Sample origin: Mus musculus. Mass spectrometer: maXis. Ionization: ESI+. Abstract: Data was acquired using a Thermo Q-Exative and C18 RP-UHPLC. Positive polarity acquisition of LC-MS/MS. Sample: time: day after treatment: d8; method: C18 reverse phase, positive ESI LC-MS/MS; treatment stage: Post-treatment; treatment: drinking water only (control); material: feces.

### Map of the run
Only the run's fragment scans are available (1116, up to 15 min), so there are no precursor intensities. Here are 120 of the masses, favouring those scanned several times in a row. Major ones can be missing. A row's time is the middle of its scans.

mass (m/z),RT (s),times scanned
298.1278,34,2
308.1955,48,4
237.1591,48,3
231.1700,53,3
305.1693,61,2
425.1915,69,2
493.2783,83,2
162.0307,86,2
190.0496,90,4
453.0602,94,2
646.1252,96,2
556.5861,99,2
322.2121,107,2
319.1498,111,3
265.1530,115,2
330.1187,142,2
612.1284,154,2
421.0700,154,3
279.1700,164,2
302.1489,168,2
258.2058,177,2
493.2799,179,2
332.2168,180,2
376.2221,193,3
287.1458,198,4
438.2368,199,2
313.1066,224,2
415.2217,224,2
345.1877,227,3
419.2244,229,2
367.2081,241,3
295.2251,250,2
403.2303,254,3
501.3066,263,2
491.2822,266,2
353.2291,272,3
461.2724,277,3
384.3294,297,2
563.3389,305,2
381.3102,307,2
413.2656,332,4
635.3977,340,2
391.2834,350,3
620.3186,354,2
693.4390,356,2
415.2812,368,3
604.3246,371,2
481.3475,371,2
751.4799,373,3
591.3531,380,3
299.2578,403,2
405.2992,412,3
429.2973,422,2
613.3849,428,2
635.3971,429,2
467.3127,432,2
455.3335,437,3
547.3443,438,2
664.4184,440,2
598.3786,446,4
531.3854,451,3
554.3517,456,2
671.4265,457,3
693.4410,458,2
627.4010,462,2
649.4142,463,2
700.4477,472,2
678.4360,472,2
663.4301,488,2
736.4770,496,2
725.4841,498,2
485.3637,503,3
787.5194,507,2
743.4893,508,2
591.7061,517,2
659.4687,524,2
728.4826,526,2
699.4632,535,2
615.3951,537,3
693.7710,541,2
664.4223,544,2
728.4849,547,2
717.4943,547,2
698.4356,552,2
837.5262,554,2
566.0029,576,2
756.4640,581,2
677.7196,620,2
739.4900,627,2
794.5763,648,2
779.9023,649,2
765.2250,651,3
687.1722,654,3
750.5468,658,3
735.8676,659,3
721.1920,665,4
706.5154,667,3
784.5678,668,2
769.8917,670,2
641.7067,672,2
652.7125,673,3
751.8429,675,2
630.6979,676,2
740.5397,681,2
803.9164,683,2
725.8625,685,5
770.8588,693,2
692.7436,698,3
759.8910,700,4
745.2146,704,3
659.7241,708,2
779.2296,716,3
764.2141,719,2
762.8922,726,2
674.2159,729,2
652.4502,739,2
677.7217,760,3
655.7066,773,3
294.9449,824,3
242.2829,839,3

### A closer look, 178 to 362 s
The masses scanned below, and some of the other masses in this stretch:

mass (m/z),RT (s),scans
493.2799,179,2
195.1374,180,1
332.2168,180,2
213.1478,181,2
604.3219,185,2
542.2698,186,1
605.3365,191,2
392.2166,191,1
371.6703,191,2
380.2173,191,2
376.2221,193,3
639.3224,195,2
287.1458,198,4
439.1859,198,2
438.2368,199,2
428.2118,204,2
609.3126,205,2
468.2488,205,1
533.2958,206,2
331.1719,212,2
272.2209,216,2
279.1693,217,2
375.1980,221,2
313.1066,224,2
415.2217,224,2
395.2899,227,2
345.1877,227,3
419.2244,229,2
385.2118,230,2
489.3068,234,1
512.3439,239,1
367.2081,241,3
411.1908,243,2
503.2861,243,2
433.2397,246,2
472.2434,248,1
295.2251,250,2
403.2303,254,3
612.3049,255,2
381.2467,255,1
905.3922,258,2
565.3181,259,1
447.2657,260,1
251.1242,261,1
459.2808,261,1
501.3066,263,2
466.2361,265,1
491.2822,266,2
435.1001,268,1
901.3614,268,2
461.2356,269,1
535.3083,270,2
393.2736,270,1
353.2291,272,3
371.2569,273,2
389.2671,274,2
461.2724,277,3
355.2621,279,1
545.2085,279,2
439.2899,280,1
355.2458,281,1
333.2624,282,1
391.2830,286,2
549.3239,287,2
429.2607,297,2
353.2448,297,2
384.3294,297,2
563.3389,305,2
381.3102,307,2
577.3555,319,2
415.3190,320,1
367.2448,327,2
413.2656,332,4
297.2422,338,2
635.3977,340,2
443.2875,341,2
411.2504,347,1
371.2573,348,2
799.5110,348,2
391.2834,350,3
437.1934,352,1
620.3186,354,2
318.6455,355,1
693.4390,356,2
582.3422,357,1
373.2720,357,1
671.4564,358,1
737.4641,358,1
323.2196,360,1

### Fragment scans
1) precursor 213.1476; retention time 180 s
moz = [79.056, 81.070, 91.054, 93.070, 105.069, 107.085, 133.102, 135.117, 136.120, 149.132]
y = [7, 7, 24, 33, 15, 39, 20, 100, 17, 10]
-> The ion is C12H21O3+.
Annotated peaks:
  149.132 C11H17+ (loss of CH2O2 + H2O)
  135.117 C10H15+ (loss of C2H6O3)
  133.102 C10H13+
  107.085 C8H11+ (loss of C4H10O3)
  105.069 C8H9+
  93.070 C7H9+ (loss of C5H12O3)
  91.054 C7H7+
  81.070 C6H9+ (loss of C6H12O3)
Candidates for C12H20O3 [M+H]+, with the chance of each:
  Dihydrojasmonic Acid, CCCCCC1C(=O)CCC1CC(=O)O, p=0.19
  none of these, p=0.81

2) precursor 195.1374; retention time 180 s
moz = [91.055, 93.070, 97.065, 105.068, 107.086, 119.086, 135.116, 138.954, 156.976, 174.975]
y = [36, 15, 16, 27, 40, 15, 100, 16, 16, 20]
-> The ion is C12H19O2+.
Annotated peaks:
  135.116 C10H15+ (loss of C2H4O2)
  119.086 C9H11+ (loss of C3H8O2)
  107.086 C8H11+ (loss of C4H8O2)
  97.065 C6H9O+ (loss of C6H10O)
  93.070 C7H9+ (loss of C5H10O2)
  91.055 C7H7+ (loss of C5H12O2)
Candidates for C12H18O2 [M+H]+, with the chance of each:
  C=C(C)C1CC=C(C)C(OC(C)=O)C1, p=0.27
  Myrtenyl acetate, CC(=O)OCC1=CCC2CC1C2(C)C, p=0.06
  none of these, p=0.67

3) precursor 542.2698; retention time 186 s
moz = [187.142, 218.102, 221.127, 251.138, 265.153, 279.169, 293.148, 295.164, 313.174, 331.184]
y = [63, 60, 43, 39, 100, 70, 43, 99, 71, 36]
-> Ion C25H40N3O10+, likely [M+H]+ of C25H39N3O10; structure open. Class: Carboxylic acids and derivatives.
Annotated peaks:
  331.184 C15H27N2O6+
  313.174 C15H25N2O5+
  295.164 C15H23N2O4+
  293.148 C15H21N2O4+
  279.169 C15H23N2O3+
  265.153 C14H21N2O3+
  251.138 C13H19N2O3+
  221.127 C12H17N2O2+
  218.102 C9H16NO5+
Candidates for C25H39N3O10 [M+H]+, with the chance of each:
  CC(C)CC(NC(=O)C(NCC(=O)C(O)C(O)C(O)CO)C(C)O)C(=O)NC(Cc1ccccc1)C(=O)O (in silico), p=0.18
  CCC(C)C(NC(=O)C(NCC(=O)C(O)C(O)C(O)CO)C(C)O)C(=O)NC(Cc1ccccc1)C(=O)O (in silico), p=0.03
  none of these, p=0.79

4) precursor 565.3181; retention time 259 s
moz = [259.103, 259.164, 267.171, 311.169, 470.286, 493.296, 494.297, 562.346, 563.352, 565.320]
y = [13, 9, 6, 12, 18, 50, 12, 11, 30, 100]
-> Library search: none. No confident formula.

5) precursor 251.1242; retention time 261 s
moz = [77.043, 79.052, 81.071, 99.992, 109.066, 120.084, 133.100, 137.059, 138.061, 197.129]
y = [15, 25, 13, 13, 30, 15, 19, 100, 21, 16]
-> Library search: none. No confident formula. Fragments with one fitting formula: 81.071 C6H9+.

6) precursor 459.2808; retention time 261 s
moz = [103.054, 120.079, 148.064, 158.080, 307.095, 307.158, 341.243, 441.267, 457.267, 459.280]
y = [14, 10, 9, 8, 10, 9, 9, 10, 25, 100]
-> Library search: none. No confident formula. Fragments with one fitting formula: 103.054 C8H7+.

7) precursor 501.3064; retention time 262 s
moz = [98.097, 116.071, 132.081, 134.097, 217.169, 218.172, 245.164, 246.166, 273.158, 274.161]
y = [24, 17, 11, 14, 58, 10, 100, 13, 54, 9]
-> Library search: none. No confident formula. Fragments with one fitting formula: 134.097 C9H12N+, 132.081 C9H10N+, 116.071 C5H10NO2+, 98.097 C6H12N+.

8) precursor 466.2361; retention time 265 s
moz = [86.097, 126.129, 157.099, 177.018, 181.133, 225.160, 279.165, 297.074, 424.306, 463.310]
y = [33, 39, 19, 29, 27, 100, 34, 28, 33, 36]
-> Ion C23H36N3O5S+, likely [M+H]+ of C23H35N3O5S; structure open. This scan alone may not settle the call.
Annotated peaks:
  225.160 C12H21N2O2+
  181.133 C10H17N2O+
  177.018 C9H5O4+
  126.129 C8H16N+
  86.097 C5H12N+

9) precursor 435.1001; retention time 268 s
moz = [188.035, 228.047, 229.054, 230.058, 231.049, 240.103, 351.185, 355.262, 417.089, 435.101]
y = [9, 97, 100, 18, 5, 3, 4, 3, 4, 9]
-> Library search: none. Formula candidates: C23H19N2O5S+ 0.35; C21H20N2NaO5S+ 0.23; C20H17F2N2O7+ 0.18.

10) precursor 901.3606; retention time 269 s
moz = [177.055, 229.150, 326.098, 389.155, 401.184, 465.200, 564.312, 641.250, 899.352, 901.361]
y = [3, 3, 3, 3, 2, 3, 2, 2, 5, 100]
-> Ion formula probably C48H54N4NaO12+. Another ion of the same compound would help confirm this.
Annotated peaks:
  901.361 C48H54N4NaO12+ (precursor)
  177.055 C10H9O3+

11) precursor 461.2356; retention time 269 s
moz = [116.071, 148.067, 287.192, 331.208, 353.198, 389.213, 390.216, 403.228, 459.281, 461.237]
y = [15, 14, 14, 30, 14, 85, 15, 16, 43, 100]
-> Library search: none. No confident formula. Fragments with one fitting formula: 116.071 C5H10NO2+.

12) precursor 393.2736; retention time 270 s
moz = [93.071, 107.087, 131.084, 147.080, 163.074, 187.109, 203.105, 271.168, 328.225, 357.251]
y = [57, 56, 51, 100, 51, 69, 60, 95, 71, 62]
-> Ion formula probably C22H37N2O4+. This scan alone may not settle the call.
Annotated peaks:
  357.251 C22H33N2O2+ (loss of 2 H2O)
  328.225 C21H30NO2+
  203.105 C13H15O2+ (loss of C9H22N2O2)
  187.109 C8H15N2O3+
  147.080 C10H11O+
  131.084 C10H11+
  93.071 C7H9+

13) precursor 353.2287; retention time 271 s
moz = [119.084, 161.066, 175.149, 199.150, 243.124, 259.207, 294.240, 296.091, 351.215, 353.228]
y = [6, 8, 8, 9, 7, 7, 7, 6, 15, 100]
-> Ion formula probably C18H34NaO5+. Another ion of the same compound would help confirm this.

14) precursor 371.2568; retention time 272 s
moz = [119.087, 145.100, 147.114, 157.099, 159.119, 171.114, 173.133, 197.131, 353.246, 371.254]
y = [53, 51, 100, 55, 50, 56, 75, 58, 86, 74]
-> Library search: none. Formula candidates: C22H36NaO3+ 0.13. Mass differences fit H2O to 353.246. Fragments with one fitting formula: 173.133 C13H17+, 119.087 C9H11+.

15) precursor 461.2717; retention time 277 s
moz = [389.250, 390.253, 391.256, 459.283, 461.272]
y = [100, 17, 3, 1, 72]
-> Ion C21H42NaO9+, likely [M+Na]+ of C21H42O9; structure open.
Candidates for C21H42O9 [M+Na]+, with the chance of each:
  CC(O)COC(C)COC(C)COC(C)COC(C)COC(C)COCCC(=O)O, p=0.24
  CC(O)COC(C)COC(C)COC(C)COC(C)COC(C)COC(C)C(=O)O (in silico), p=0.11
  none of these, p=0.65

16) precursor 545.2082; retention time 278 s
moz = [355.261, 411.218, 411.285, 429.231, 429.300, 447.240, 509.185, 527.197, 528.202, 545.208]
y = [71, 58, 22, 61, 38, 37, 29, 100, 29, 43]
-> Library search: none. No confident formula. Mass differences fit H2O to 527.197, 2 H2O to 509.185.

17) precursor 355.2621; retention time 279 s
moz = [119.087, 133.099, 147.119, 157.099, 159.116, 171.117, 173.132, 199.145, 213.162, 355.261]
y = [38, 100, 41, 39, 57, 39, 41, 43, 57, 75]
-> The ion is C24H35O2+.

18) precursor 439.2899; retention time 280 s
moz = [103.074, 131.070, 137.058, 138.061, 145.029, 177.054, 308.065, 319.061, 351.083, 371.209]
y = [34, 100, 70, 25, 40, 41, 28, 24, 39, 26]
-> Appears at about the same time as scan 15, and the two masses fit one molecule, C21H42O9, as [M+Na]+ there and [M+H]+ here. Without that clue: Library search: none. No confident formula.

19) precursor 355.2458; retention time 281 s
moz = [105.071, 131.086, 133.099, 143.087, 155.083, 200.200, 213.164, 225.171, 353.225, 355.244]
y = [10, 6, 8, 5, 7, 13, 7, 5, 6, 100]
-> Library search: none. No confident formula. Fragments with one fitting formula: 131.086 C10H11+, 105.071 C8H9+.

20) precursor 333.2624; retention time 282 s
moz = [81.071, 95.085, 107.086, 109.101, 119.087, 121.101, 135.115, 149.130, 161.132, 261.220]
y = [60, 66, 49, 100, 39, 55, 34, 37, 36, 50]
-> Ion formula probably C18H37O5+. This scan alone may not settle the call.
Annotated peaks:
  261.220 C18H29O+
  161.132 C12H17+
  121.101 C9H13+
  109.101 C8H13+
  107.086 C8H11+
  95.085 C7H11+
  81.071 C6H9+

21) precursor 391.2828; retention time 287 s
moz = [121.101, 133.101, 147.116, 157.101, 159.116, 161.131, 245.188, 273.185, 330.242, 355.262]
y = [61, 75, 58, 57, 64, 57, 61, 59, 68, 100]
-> [M+H]+ of C24H38O4; a weak lead is 7alpha-hydroxy-3-oxo-5beta-cholan-24-oate, CC(CCC(=O)O)C1CCC2C3C(O)CC4CC(=O)CCC4(C)C3CCC12C or something close to it. Class: Steroids and steroid derivatives.
Annotated peaks:
  355.262 C24H35O2+ (loss of 2 H2O)
  273.185 C18H25O2+ (loss of C6H14O2)
  245.188 C17H25O+ (loss of C7H14O3)
  159.116 C12H15+
  157.101 C12H13+
  147.116 C11H15+
  133.101 C10H13+
  121.101 C9H13+
Candidates, with the chance of each:
  7alpha-hydroxy-3-oxo-5beta-cholan-24-oate, CC(CCC(=O)O)C1CCC2C3C(O)CC4CC(=O)CCC4(C)C3CCC12C as [M+H]+, p=0.39
  3beta,6beta-Dihydroxychol-4-en-24-oic Acid, CC(CCC(=O)O)C1CCC2C3CC(O)C4=CC(O)CCC4(C)C3CCC12C as [M+H]+, p=0.06
  3alpha,11beta,12beta-Trihydroxy-5beta-cholan-24-oic Acid, CC(CCC(=O)O)C1CCC2C3CCC4CC(O)CCC4(C)C3C(O)C(O)C12C as [M+H-H2O]+, p=0.05
  cholic acid, CC(CCC(=O)O)C1CCC2C3C(O)CC4CC(O)CCC4(C)C3CC(O)C12C as [M+H-H2O]+, p=0.04
  3beta,19-Dihydroxychol-5-en-24-oic Acid, CC(CCC(=O)O)C1CCC2C3CC=C4CC(O)CCC4(CO)C3CCC12C as [M+H]+, p=0.04
  none of these, p=0.42

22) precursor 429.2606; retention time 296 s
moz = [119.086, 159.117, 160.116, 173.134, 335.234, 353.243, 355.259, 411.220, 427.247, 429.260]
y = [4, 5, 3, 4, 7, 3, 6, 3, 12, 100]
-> The ion is C24H38NaO5+.
Annotated peaks:
  429.260 C24H38NaO5+ (precursor)
  355.259 C22H36NaO2+ (loss of C2H2O3)
  353.243 C22H34NaO2+ (loss of C2H4O3)
  159.117 C12H15+
  119.086 C9H11+

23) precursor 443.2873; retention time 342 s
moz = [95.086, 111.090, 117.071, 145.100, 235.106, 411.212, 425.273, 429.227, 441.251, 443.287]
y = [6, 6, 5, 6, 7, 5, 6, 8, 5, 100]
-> Ion formula probably C24H40N2NaO4+. This scan alone may not settle the call.
Annotated peaks:
  443.287 C24H40N2NaO4+ (precursor)
  117.071 C9H9+
  111.090 C4H12N2Na+
  95.086 C7H11+

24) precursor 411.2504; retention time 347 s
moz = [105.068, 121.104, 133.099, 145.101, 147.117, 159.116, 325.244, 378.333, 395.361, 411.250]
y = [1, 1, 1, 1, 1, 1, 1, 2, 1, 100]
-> The ion is C24H36NaO4+. This scan alone may not settle the call.
Annotated peaks:
  411.250 C24H36NaO4+ (precursor)
  159.116 C12H15+
  147.117 C11H15+
  145.101 C11H13+
Candidates for C24H36O4 [M+Na]+, with the chance of each:
  Bolandiol dipropionate, CCC(=O)OC1C=C2CCC3C(CCC4(C)C(OC(=O)CC)CCC34)C2CC1, p=0.07
  CC(=O)OC1CCC2C3CC=C4CC(C)(OC(C)=O)CCC4(C)C3CCC12C, p=0.04
  7alpha-hydroxy-3-oxochol-4-en-24-oate, CC(CCC(=O)O)C1CCC2C3C(O)CC4=CC(=O)CCC4(C)C3CCC12C, p=0.04
  none of these, p=0.85

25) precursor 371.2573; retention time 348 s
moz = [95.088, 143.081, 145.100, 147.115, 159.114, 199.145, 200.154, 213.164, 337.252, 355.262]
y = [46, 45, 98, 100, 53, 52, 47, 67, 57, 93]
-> The ion is C24H35O3+. This scan alone may not settle the call. Some main peaks are unassigned, so the spectrum may be mixed.

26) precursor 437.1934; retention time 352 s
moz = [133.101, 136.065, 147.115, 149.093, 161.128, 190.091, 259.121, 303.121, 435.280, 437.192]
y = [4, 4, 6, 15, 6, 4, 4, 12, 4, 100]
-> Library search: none. No confident formula. Fragments with one fitting formula: 133.101 C10H13+.

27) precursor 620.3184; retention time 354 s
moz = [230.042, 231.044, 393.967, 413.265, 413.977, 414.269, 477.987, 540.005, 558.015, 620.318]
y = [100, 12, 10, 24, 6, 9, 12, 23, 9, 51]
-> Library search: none. Formula candidates: C29H51NO11P+ 0.11.

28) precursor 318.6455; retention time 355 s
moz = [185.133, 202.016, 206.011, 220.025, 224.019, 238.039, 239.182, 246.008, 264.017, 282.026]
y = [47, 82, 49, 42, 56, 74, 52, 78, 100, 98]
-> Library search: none. No confident formula.

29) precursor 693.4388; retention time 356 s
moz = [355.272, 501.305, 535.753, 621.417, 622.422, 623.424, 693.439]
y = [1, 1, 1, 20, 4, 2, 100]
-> Ion formula probably C33H66NaO13+. Another ion of the same compound would help confirm this.

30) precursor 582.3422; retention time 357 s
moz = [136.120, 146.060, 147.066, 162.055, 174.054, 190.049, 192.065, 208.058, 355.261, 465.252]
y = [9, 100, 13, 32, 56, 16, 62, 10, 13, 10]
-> Ion formula probably C34H48NO7+. This scan alone may not settle the call.
Annotated peaks:
  355.261 C24H35O2+
  192.065 C10H10NO3+
  190.049 C10H8NO3+
  174.054 C10H8NO2+
  162.055 C9H8NO2+
  146.060 C9H8NO+

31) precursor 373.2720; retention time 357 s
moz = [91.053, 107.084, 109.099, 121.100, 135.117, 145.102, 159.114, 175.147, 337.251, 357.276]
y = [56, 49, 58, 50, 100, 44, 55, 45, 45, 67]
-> Ion formula probably C24H37O3+. Class: Steroids and steroid derivatives.
Annotated peaks:
  337.251 C24H33O+ (loss of 2 H2O)
  175.147 C13H19+ (loss of C11H18O3)
  145.102 C11H13+
  135.117 C10H15+
  121.100 C9H13+
  107.084 C8H11+
  91.053 C7H7+

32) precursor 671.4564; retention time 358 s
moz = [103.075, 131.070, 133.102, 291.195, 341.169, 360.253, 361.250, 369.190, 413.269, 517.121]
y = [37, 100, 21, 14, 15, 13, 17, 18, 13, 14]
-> Ion formula probably C33H67O13+. This scan alone may not settle the call.

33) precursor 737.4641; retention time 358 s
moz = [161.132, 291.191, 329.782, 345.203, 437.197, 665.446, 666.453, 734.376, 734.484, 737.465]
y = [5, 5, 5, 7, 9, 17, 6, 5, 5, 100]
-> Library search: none. No confident formula. Fragments with one fitting formula: 161.132 C12H17+.

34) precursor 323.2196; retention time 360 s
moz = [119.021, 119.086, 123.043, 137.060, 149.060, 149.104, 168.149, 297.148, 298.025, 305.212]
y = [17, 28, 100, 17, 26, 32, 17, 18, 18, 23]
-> The ion is C19H31O4+. This scan alone may not settle the call. Some main peaks are unassigned, so the spectrum may be mixed.

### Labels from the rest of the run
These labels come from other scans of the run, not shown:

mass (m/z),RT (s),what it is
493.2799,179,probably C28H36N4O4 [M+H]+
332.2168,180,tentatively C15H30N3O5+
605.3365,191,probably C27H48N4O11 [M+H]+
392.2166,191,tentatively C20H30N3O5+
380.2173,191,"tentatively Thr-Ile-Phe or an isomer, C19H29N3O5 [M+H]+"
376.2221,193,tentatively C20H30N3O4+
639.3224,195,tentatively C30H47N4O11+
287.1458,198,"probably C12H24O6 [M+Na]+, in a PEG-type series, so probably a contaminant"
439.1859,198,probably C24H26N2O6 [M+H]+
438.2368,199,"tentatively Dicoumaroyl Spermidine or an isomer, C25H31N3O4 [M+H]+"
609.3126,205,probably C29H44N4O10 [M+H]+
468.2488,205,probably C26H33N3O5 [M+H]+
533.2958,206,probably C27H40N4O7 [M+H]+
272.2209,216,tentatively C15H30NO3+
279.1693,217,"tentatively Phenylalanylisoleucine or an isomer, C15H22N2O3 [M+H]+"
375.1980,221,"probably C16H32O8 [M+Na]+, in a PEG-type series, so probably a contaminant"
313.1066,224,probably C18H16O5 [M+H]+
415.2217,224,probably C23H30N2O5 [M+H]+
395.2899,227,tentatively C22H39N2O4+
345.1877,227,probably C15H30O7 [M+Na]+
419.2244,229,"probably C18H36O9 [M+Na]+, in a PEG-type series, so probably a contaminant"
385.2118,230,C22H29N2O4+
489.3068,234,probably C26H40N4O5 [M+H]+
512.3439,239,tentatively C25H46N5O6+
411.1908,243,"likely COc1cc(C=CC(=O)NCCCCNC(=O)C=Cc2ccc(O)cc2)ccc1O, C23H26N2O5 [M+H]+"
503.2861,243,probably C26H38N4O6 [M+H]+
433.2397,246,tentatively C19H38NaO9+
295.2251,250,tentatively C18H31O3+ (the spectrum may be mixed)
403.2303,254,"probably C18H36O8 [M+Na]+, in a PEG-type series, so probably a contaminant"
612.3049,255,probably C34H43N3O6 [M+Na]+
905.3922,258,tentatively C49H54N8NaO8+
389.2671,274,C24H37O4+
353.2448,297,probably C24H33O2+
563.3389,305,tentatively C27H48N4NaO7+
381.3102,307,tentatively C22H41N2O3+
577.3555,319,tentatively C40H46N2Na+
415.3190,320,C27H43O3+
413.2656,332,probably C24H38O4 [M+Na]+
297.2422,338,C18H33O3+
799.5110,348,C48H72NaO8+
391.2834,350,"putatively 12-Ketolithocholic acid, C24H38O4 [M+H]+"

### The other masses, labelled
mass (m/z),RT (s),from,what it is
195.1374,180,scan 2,C12H19O2+
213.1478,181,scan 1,C12H21O3+
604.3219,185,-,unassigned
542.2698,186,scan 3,probably C25H39N3O10 [M+H]+
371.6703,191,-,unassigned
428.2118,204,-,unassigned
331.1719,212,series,"likely a PEG-type polymer or detergent, one of a series with steps of C2H4O"
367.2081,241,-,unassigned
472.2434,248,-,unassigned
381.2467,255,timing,"probably [M+H]+ of the molecule that gives 403.2303 (C18H36O8), in a PEG-type series, so probably a contaminant"
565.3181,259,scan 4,unassigned
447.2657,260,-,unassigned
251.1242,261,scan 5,unassigned
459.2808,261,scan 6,unassigned
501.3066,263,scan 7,unassigned
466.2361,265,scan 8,probably C23H35N3O5S [M+H]+
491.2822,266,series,"likely a PEG-type polymer or detergent, one of a series with steps of C2H4O"
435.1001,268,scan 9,unassigned
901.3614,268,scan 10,tentatively C48H54N4NaO12+
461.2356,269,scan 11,unassigned
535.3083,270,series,"likely a PEG-type polymer or detergent, one of a series with steps of C2H4O"
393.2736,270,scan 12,tentatively C22H37N2O4+
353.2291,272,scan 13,tentatively C18H34NaO5+
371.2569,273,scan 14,unassigned
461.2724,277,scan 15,probably C21H42O9 [M+Na]+
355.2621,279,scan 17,probably C24H35O2+
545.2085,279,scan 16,unassigned
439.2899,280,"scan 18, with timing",probably [M+H]+ of the molecule that gives 461.2724 (C21H42O9)
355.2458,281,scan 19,unassigned
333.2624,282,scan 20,tentatively C18H37O5+
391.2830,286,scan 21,"tentatively 7alpha-hydroxy-3-oxo-5beta-cholan-24-oate or an isomer, C24H38O4 [M+H]+"
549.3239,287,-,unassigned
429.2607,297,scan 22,C24H38NaO5+
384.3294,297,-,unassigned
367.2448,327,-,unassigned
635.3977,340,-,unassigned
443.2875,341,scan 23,tentatively C24H40N2NaO4+
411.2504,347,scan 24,probably C24H36NaO4+
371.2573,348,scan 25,probably C24H35O3+ (the spectrum may be mixed)
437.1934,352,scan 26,unassigned
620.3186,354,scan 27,unassigned
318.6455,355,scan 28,unassigned
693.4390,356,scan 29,tentatively C33H66NaO13+
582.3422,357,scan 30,tentatively C34H48NO7+
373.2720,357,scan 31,tentatively C24H37O3+
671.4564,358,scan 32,tentatively C33H67O13+
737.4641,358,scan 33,unassigned
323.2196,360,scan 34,probably C19H31O4+ (the spectrum may be mixed)

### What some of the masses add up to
- At 254 s, 2 masses probably come from one molecule, C18H36O8, in a PEG-type series, so probably a contaminant: 403.2303 [M+Na]+ and 381.2467 [M+H]+.
- At 277 s, 2 masses probably come from one molecule, C21H42O9: 461.2724 [M+Na]+ and 439.2899 [M+H]+.